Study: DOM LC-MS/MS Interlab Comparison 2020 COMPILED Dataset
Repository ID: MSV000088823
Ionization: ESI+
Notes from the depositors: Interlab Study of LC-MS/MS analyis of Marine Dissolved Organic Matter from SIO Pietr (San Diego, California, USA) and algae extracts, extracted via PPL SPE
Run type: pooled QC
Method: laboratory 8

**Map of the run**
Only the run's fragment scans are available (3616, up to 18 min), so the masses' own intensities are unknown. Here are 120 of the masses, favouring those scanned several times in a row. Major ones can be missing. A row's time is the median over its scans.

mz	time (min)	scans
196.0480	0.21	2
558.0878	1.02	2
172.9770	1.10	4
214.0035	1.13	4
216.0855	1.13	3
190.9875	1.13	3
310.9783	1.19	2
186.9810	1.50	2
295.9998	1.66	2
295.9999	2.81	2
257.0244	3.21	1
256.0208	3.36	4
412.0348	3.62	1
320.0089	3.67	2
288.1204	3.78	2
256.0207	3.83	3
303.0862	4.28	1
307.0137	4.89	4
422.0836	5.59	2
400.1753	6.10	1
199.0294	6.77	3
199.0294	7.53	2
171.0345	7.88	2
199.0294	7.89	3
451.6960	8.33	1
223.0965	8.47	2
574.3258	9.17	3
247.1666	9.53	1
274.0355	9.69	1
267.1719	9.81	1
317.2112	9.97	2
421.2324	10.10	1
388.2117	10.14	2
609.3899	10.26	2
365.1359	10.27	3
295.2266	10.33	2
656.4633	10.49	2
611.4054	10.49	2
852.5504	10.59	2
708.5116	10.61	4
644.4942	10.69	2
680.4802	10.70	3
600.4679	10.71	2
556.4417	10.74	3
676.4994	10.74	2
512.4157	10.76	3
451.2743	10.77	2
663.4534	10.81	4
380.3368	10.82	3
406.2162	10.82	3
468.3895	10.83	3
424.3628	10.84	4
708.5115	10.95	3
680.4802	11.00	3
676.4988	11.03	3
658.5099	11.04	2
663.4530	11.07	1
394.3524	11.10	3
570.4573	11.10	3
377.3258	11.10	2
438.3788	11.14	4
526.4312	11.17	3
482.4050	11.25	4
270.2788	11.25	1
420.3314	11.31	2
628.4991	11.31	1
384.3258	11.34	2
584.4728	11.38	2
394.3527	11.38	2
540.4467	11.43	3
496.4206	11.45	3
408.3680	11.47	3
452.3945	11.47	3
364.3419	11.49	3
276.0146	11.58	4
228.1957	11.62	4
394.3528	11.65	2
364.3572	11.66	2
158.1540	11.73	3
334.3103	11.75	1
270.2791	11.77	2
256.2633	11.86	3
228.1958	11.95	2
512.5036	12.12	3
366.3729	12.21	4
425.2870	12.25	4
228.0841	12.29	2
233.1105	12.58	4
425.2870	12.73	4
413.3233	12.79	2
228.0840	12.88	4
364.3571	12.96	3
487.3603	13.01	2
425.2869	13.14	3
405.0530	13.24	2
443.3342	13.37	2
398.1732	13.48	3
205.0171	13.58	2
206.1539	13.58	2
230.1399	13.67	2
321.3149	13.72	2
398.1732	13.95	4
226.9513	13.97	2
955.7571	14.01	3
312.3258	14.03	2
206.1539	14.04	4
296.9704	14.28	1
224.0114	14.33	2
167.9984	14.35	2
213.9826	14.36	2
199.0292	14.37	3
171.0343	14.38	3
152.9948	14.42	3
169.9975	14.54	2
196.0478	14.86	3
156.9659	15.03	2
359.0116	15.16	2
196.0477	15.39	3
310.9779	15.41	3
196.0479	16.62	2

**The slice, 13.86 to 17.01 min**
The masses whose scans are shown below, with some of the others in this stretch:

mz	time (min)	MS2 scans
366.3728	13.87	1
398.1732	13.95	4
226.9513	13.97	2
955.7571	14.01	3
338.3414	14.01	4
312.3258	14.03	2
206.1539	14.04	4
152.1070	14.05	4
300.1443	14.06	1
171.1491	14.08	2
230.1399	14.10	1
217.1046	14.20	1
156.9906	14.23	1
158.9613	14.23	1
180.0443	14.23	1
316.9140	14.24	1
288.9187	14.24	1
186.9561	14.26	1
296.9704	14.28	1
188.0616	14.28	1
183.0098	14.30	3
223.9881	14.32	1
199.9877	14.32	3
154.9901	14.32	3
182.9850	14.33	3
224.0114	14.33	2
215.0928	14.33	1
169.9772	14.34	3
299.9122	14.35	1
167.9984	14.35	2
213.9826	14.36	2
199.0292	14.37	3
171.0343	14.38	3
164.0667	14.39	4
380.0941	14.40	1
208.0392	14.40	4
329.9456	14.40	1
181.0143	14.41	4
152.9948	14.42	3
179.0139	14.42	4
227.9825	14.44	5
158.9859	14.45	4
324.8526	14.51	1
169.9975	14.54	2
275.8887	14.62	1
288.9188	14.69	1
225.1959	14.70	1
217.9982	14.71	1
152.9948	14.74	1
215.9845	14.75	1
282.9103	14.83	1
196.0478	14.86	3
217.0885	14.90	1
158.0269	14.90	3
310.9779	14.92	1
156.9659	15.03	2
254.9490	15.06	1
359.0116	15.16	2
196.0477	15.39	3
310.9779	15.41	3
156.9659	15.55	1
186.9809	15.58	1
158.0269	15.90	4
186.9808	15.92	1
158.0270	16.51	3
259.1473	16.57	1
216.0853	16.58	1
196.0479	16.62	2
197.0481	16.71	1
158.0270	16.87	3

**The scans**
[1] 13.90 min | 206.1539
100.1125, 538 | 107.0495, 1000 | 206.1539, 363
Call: Likely formula C13H19NO ([M+H]+, ion C13H20NO+). Estimated probability 0.98.
Peaks: 206.1539 precursor; 107.0495 C7H7O+ loss of C6H13N; 100.1125 C6H14N+
Chance of each structure for C13H19NO [M+H]+: 2-[(cyclohexylamino)methyl]phenol, Oc1ccccc1CNC1CCCCC1 46%; other 54%

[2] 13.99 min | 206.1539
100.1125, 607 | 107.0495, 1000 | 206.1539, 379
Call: Likely formula C13H19NO ([M+H]+, ion C13H20NO+). Estimated probability 0.98. Class: Phenols.
Peaks: 206.1539 precursor; 107.0495 C7H7O+ loss of C6H13N; 100.1125 C6H14N+
Chance of each structure for C13H19NO [M+H]+: 2-[(cyclohexylamino)methyl]phenol, Oc1ccccc1CNC1CCCCC1 46%; other 54%

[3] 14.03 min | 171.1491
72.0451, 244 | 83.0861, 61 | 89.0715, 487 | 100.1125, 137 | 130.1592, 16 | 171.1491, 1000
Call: Likely formula C9H18N2O ([M+H]+, ion C9H19N2O+). Estimated probability 0.93.
Peaks: 171.1491 precursor; 100.1125 C6H14N+ loss of C3H5NO; 89.0715 C3H9N2O+ loss of C6H10; 83.0861 C6H11+ loss of C3H8N2O; 72.0451 C3H6NO+ loss of C6H13N

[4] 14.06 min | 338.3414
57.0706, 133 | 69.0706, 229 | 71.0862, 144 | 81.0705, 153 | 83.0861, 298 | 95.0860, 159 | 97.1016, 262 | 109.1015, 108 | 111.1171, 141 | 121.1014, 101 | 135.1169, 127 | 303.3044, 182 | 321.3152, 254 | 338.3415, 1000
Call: Lipid FA 22:1 amide (C22H43NO, [M+H]+), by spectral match. Double-bond position and branching are not determined.
Peaks: 338.3415 precursor; 321.3152 C22H41O+ loss of NH3; 135.1169 C10H15+; 121.1014 C9H13+; 111.1171 C8H15+; 109.1015 C8H13+; 97.1016 C7H13+; 95.0860 C7H11+; 83.0861 C6H11+; 81.0705 C6H9+; 71.0862 C5H11+; 69.0706 C5H9+; 57.0706 C4H9+

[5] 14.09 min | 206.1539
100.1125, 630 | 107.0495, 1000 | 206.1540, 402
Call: Likely formula C13H19NO ([M+H]+, ion C13H20NO+). Estimated probability 0.98.
Peaks: 206.1540 precursor; 107.0495 C7H7O+ loss of C6H13N; 100.1125 C6H14N+
Chance of each structure for C13H19NO [M+H]+: 2-[(cyclohexylamino)methyl]phenol, Oc1ccccc1CNC1CCCCC1 46%; other 54%

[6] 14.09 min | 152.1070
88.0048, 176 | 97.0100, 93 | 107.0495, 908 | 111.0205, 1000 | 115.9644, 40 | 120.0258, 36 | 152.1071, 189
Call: Ion formula probably C9H14NO+. Some main peaks are unassigned, so the spectrum may be mixed.

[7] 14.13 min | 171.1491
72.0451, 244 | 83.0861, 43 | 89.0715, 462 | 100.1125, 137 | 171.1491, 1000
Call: Likely formula C9H18N2O ([M+H]+, ion C9H19N2O+). Estimated probability 0.92.
Peaks: 171.1491 precursor; 100.1125 C6H14N+ loss of C3H5NO; 89.0715 C3H9N2O+ loss of C6H10; 83.0861 C6H11+ loss of C3H8N2O; 72.0451 C3H6NO+ loss of C6H13N

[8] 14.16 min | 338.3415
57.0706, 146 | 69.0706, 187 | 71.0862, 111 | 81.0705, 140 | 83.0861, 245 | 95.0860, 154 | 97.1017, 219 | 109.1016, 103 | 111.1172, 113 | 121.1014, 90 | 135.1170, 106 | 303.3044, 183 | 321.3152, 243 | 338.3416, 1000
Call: Likely formula C22H43NO ([M+H]+, ion C22H44NO+). Estimated probability 0.96. Class: Fatty Acyls.
Peaks: 338.3416 precursor; 321.3152 C22H41O+ loss of NH3; 303.3044 C22H39+ loss of H2O + NH3; 135.1170 C10H15+; 121.1014 C9H13+; 111.1172 C8H15+; 109.1016 C8H13+; 97.1017 C7H13+; 95.0860 C7H11+; 83.0861 C6H11+; 81.0705 C6H9+; 71.0862 C5H11+; 69.0706 C5H9+; 57.0706 C4H9+

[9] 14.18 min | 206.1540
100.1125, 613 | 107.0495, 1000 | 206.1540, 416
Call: Likely formula C13H19NO ([M+H]+, ion C13H20NO+). Estimated probability 0.98.
Peaks: 206.1540 precursor; 107.0495 C7H7O+ loss of C6H13N; 100.1125 C6H14N+
Chance of each structure for C13H19NO [M+H]+: 2-[(cyclohexylamino)methyl]phenol, Oc1ccccc1CNC1CCCCC1 46%; other 54%

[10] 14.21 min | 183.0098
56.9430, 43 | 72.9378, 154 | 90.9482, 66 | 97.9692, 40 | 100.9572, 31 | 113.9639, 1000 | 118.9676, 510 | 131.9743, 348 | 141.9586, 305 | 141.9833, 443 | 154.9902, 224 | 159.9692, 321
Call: Likely inorganic or metal-containing ion. Estimated probability 0.80.

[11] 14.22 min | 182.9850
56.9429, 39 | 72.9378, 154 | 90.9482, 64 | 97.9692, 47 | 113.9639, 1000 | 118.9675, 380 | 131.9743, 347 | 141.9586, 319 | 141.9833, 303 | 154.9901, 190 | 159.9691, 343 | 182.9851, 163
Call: Likely inorganic or metal-containing ion. Estimated probability 0.80.

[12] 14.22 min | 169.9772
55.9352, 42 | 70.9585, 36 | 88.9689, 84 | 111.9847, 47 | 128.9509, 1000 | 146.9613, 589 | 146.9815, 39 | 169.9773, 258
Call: Likely inorganic or metal-containing ion. Estimated probability 0.80.

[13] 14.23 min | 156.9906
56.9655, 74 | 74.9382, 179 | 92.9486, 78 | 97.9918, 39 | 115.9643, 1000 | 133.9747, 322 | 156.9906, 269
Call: Likely inorganic or metal-containing ion. Estimated probability 0.80.

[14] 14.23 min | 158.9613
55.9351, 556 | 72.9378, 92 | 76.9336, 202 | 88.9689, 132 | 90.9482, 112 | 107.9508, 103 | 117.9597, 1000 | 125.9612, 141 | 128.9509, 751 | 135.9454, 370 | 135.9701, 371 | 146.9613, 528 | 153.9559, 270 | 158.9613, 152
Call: Likely salt cluster ion. Estimated probability 0.80.

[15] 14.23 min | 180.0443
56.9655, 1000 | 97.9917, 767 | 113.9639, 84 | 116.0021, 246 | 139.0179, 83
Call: Probably not a sample metabolite as such: calcium adduct ion, CaC6H10N3O+. Estimated probability 0.94.

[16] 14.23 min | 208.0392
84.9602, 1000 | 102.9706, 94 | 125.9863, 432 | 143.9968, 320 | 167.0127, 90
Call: Probably not a sample metabolite as such: calcium adduct ion, CaC7H10N3O2+. Estimated probability 0.80.

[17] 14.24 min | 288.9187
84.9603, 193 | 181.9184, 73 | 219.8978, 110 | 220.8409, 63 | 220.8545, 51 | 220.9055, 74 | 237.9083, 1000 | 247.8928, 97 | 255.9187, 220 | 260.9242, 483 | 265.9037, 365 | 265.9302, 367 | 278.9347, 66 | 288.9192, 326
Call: Likely inorganic or metal-containing ion. Estimated probability 0.80.

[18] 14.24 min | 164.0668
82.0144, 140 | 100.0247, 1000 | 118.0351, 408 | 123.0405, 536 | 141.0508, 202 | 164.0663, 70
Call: Probably not a sample metabolite as such: magnesium adduct ion, MgC6H10N3O+. Estimated probability 0.56.

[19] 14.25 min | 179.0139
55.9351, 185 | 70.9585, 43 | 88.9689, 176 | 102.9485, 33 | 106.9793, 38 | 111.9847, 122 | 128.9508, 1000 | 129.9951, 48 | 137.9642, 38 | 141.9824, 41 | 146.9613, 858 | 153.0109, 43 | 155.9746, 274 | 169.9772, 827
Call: Likely inorganic or metal-containing ion. Estimated probability 0.80.

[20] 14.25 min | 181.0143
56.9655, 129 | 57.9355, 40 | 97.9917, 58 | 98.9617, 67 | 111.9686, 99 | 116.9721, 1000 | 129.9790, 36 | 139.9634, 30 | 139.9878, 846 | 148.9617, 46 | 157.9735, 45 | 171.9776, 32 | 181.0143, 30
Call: Likely inorganic or metal-containing ion. Estimated probability 0.80.

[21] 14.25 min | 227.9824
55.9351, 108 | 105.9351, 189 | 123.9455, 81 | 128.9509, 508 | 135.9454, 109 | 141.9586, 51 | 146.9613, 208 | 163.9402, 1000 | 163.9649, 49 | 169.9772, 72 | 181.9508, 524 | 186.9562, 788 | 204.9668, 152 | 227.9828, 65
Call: Likely inorganic or metal-containing ion. Estimated probability 0.80.

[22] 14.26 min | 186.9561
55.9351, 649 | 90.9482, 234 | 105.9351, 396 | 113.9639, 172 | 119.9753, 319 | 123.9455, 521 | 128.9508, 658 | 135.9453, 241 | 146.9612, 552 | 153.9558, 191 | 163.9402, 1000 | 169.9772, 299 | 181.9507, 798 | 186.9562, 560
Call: Likely inorganic or metal-containing ion. Estimated probability 0.80.

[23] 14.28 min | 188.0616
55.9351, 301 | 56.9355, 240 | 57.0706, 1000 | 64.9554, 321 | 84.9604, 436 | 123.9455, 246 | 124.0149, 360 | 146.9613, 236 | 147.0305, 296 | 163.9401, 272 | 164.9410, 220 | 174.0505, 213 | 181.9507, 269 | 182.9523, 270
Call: No confident formula. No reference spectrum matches.

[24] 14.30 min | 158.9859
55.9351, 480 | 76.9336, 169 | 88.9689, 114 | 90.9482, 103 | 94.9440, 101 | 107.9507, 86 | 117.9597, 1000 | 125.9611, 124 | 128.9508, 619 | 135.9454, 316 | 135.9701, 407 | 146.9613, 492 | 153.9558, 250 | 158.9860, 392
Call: Likely inorganic or metal-containing ion. Estimated probability 0.80.

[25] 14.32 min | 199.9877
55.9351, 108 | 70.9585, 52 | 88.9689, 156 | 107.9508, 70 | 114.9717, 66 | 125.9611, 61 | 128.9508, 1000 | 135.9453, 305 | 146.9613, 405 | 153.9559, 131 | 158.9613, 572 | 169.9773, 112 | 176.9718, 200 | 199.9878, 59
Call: Likely inorganic or metal-containing ion. Estimated probability 0.80.

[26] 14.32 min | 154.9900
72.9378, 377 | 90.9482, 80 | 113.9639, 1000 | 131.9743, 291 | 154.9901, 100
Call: Likely inorganic or metal-containing ion. Estimated probability 0.80.

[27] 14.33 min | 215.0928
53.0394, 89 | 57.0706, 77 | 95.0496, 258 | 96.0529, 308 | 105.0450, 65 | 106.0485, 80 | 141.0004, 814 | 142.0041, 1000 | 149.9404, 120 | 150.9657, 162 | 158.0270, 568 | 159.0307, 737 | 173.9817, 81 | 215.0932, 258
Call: Precursor loses C4H8 to 159.0307. No confident formula. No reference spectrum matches.

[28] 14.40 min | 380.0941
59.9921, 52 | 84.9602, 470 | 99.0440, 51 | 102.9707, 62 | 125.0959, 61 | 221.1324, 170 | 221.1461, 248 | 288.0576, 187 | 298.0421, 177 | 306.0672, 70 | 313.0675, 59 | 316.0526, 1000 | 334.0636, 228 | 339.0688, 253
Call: No confident formula. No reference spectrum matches.

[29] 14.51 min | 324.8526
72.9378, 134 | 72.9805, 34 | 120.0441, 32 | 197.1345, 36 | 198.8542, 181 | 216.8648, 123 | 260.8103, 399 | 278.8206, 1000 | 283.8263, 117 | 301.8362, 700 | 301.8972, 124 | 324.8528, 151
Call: Likely inorganic or metal-containing ion. Estimated probability 0.80.

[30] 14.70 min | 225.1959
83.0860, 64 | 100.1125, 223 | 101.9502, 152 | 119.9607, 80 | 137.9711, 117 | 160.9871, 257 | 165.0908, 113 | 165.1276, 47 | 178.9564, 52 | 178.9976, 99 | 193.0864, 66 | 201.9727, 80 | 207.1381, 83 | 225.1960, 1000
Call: Ion formula probably C13H25N2O+.

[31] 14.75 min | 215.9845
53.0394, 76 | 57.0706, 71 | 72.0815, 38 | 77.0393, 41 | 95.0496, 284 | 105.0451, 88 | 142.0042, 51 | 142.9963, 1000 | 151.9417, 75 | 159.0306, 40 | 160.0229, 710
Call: No confident formula. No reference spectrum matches.

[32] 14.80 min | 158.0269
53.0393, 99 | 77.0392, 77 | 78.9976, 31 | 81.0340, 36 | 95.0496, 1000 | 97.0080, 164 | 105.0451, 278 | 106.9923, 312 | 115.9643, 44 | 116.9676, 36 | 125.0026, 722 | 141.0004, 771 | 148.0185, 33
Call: Composition C6H8NO2S+; not identified further. Estimated probability 1.00.
Peaks: 141.0004 C6H5O2S+ loss of NH3; 95.0496 C6H7O+ loss of HNOS; 77.0392 C6H5+ loss of H3NO2S; 53.0393 C4H5+

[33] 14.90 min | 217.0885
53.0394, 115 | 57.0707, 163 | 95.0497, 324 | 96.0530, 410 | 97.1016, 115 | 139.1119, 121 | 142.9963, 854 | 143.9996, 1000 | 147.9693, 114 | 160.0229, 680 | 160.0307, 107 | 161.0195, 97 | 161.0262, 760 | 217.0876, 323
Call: Probably not a sample metabolite as such: magnesium adduct ion, MgC4H16N3O4Na+. Estimated probability 0.55.

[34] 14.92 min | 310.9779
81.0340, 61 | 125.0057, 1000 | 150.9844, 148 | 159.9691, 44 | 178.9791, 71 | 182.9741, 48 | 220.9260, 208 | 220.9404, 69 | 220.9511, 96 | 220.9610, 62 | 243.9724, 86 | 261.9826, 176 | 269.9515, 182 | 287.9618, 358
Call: Likely inorganic or metal-containing ion. Estimated probability 0.80.

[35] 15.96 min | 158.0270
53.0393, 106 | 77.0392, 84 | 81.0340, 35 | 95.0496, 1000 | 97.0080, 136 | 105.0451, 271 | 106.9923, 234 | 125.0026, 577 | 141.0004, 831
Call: Composition C6H8NO2S+; not identified further. Estimated probability 1.00. Class: Benzene and substituted derivatives.
Peaks: 141.0004 C6H5O2S+ loss of NH3; 95.0496 C6H7O+ loss of HNOS; 77.0392 C6H5+ loss of H3NO2S; 53.0393 C4H5+

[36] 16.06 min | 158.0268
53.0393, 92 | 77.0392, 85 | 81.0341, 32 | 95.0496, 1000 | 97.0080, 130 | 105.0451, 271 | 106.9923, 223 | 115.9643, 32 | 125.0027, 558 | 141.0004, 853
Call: Composition C6H8NO2S+; not identified further. Estimated probability 1.00.
Peaks: 141.0004 C6H5O2S+ loss of NH3; 95.0496 C6H7O+ loss of HNOS; 77.0392 C6H5+ loss of H3NO2S; 53.0393 C4H5+

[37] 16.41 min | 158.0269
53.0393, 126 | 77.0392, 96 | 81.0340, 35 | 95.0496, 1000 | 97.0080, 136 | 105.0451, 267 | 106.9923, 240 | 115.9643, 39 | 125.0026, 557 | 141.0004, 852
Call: Composition C6H8NO2S+; not identified further. Estimated probability 1.00. Class: Benzene and substituted derivatives.
Peaks: 141.0004 C6H5O2S+ loss of NH3; 95.0496 C6H7O+ loss of HNOS; 77.0392 C6H5+ loss of H3NO2S; 53.0393 C4H5+

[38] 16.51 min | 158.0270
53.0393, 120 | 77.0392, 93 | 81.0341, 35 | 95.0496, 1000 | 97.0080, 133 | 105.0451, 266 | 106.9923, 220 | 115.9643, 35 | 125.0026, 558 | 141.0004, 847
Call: Composition C6H8NO2S+; not identified further. Estimated probability 1.00. Class: Benzene and substituted derivatives.
Peaks: 141.0004 C6H5O2S+ loss of NH3; 95.0496 C6H7O+ loss of HNOS; 77.0392 C6H5+ loss of H3NO2S; 53.0393 C4H5+

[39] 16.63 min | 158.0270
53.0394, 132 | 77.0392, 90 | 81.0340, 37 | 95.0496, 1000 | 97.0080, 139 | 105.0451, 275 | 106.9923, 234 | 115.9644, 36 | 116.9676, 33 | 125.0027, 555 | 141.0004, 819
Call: Composition C6H8NO2S+; not identified further. Estimated probability 1.00. Class: Benzene and substituted derivatives.
Peaks: 141.0004 C6H5O2S+ loss of NH3; 95.0496 C6H7O+ loss of HNOS; 77.0392 C6H5+ loss of H3NO2S; 53.0394 C4H5+

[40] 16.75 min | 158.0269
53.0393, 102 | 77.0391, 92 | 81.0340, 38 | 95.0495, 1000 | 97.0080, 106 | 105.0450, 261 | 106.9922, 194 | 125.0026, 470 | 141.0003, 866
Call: Composition C6H8NO2S+; not identified further. Estimated probability 1.00. Class: Benzene and substituted derivatives.
Peaks: 141.0003 C6H5O2S+ loss of NH3; 95.0495 C6H7O+ loss of HNOS; 77.0391 C6H5+ loss of H3NO2S; 53.0393 C4H5+

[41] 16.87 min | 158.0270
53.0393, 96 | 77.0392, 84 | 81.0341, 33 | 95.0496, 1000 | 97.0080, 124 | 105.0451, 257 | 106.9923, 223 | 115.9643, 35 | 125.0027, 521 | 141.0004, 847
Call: Composition C6H8NO2S+; not identified further. Estimated probability 1.00. Class: Benzene and substituted derivatives.
Peaks: 141.0004 C6H5O2S+ loss of NH3; 95.0496 C6H7O+ loss of HNOS; 77.0392 C6H5+ loss of H3NO2S; 53.0393 C4H5+

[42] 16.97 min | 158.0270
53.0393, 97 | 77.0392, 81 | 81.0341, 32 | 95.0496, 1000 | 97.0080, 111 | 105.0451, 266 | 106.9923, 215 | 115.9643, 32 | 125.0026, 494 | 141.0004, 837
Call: Composition C6H8NO2S+; not identified further. Estimated probability 1.00. Class: Benzene and substituted derivatives.
Peaks: 141.0004 C6H5O2S+ loss of NH3; 95.0496 C6H7O+ loss of HNOS; 77.0392 C6H5+ loss of H3NO2S; 53.0393 C4H5+

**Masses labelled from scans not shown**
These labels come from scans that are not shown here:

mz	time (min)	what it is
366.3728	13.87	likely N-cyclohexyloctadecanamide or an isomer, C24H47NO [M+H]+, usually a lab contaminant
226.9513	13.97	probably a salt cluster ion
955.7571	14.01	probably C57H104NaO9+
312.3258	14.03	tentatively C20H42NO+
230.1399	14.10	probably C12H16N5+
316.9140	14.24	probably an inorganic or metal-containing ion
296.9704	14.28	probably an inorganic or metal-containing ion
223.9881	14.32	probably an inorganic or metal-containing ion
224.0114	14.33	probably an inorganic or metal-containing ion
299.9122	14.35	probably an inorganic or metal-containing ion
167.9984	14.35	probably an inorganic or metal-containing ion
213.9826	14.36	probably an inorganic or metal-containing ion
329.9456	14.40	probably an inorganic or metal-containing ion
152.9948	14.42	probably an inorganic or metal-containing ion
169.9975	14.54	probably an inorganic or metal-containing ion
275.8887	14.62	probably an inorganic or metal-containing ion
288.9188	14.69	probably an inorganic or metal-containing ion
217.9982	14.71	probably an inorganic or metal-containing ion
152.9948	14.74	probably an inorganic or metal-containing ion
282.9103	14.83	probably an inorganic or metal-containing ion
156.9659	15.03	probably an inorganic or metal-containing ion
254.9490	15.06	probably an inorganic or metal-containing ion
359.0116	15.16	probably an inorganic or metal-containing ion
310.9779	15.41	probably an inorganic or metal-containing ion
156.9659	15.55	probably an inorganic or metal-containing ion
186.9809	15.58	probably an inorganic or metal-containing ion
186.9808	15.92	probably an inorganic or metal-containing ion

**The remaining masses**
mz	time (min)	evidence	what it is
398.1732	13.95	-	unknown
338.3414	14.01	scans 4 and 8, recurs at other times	putatively FA 22:1 amide, C22H43NO [M+H]+, usually a lab contaminant (perhaps background, or a peak's tail)
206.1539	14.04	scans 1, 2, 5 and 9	probably C13H19NO [M+H]+
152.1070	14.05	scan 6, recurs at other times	tentatively C9H14NO+ (the spectrum may be mixed) (perhaps background, or a peak's tail)
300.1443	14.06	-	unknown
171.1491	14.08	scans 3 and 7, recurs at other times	probably C9H18N2O [M+H]+ (perhaps background, or a peak's tail)
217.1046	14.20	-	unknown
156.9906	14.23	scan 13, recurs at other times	probably an inorganic or metal-containing ion (perhaps background, or a peak's tail)
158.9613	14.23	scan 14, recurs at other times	probably a salt cluster ion (perhaps background, or a peak's tail)
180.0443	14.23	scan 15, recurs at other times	probably a calcium adduct ion (perhaps background, or a peak's tail)
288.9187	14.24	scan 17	probably an inorganic or metal-containing ion
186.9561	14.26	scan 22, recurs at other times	probably an inorganic or metal-containing ion (perhaps background, or a peak's tail)
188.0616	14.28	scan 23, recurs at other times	unknown (perhaps background, or a peak's tail)
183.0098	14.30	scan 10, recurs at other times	probably an inorganic or metal-containing ion (perhaps background, or a peak's tail)
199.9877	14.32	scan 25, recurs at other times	probably an inorganic or metal-containing ion (perhaps background, or a peak's tail)
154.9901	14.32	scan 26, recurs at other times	probably an inorganic or metal-containing ion (perhaps background, or a peak's tail)
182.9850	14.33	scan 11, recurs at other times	probably an inorganic or metal-containing ion (perhaps background, or a peak's tail)
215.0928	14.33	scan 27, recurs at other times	unknown (perhaps background, or a peak's tail)
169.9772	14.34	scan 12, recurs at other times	probably an inorganic or metal-containing ion (perhaps background, or a peak's tail)
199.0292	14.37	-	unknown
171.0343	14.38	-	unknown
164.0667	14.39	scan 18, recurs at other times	probably a magnesium adduct ion (perhaps background, or a peak's tail)
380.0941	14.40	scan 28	unknown
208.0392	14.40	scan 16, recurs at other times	probably a calcium adduct ion (perhaps background, or a peak's tail)
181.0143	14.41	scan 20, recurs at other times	probably an inorganic or metal-containing ion (perhaps background, or a peak's tail)
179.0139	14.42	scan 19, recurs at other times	probably an inorganic or metal-containing ion (perhaps background, or a peak's tail)
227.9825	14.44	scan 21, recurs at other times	probably an inorganic or metal-containing ion (perhaps background, or a peak's tail)
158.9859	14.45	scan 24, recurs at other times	probably an inorganic or metal-containing ion (perhaps background, or a peak's tail)
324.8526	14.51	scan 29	probably an inorganic or metal-containing ion
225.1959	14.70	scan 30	tentatively C13H25N2O+
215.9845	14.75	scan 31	unknown
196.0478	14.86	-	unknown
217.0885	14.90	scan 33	probably a magnesium adduct ion
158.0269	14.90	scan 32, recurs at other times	C6H8NO2S+ (perhaps background, or a peak's tail)
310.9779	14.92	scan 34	probably an inorganic or metal-containing ion
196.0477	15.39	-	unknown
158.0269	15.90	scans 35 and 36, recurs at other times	C6H8NO2S+ (perhaps background, or a peak's tail)
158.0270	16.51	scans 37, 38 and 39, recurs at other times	C6H8NO2S+ (perhaps background, or a peak's tail)
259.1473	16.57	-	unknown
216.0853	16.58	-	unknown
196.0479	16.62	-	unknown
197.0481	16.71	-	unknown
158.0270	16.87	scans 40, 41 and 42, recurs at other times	C6H8NO2S+ (perhaps background, or a peak's tail)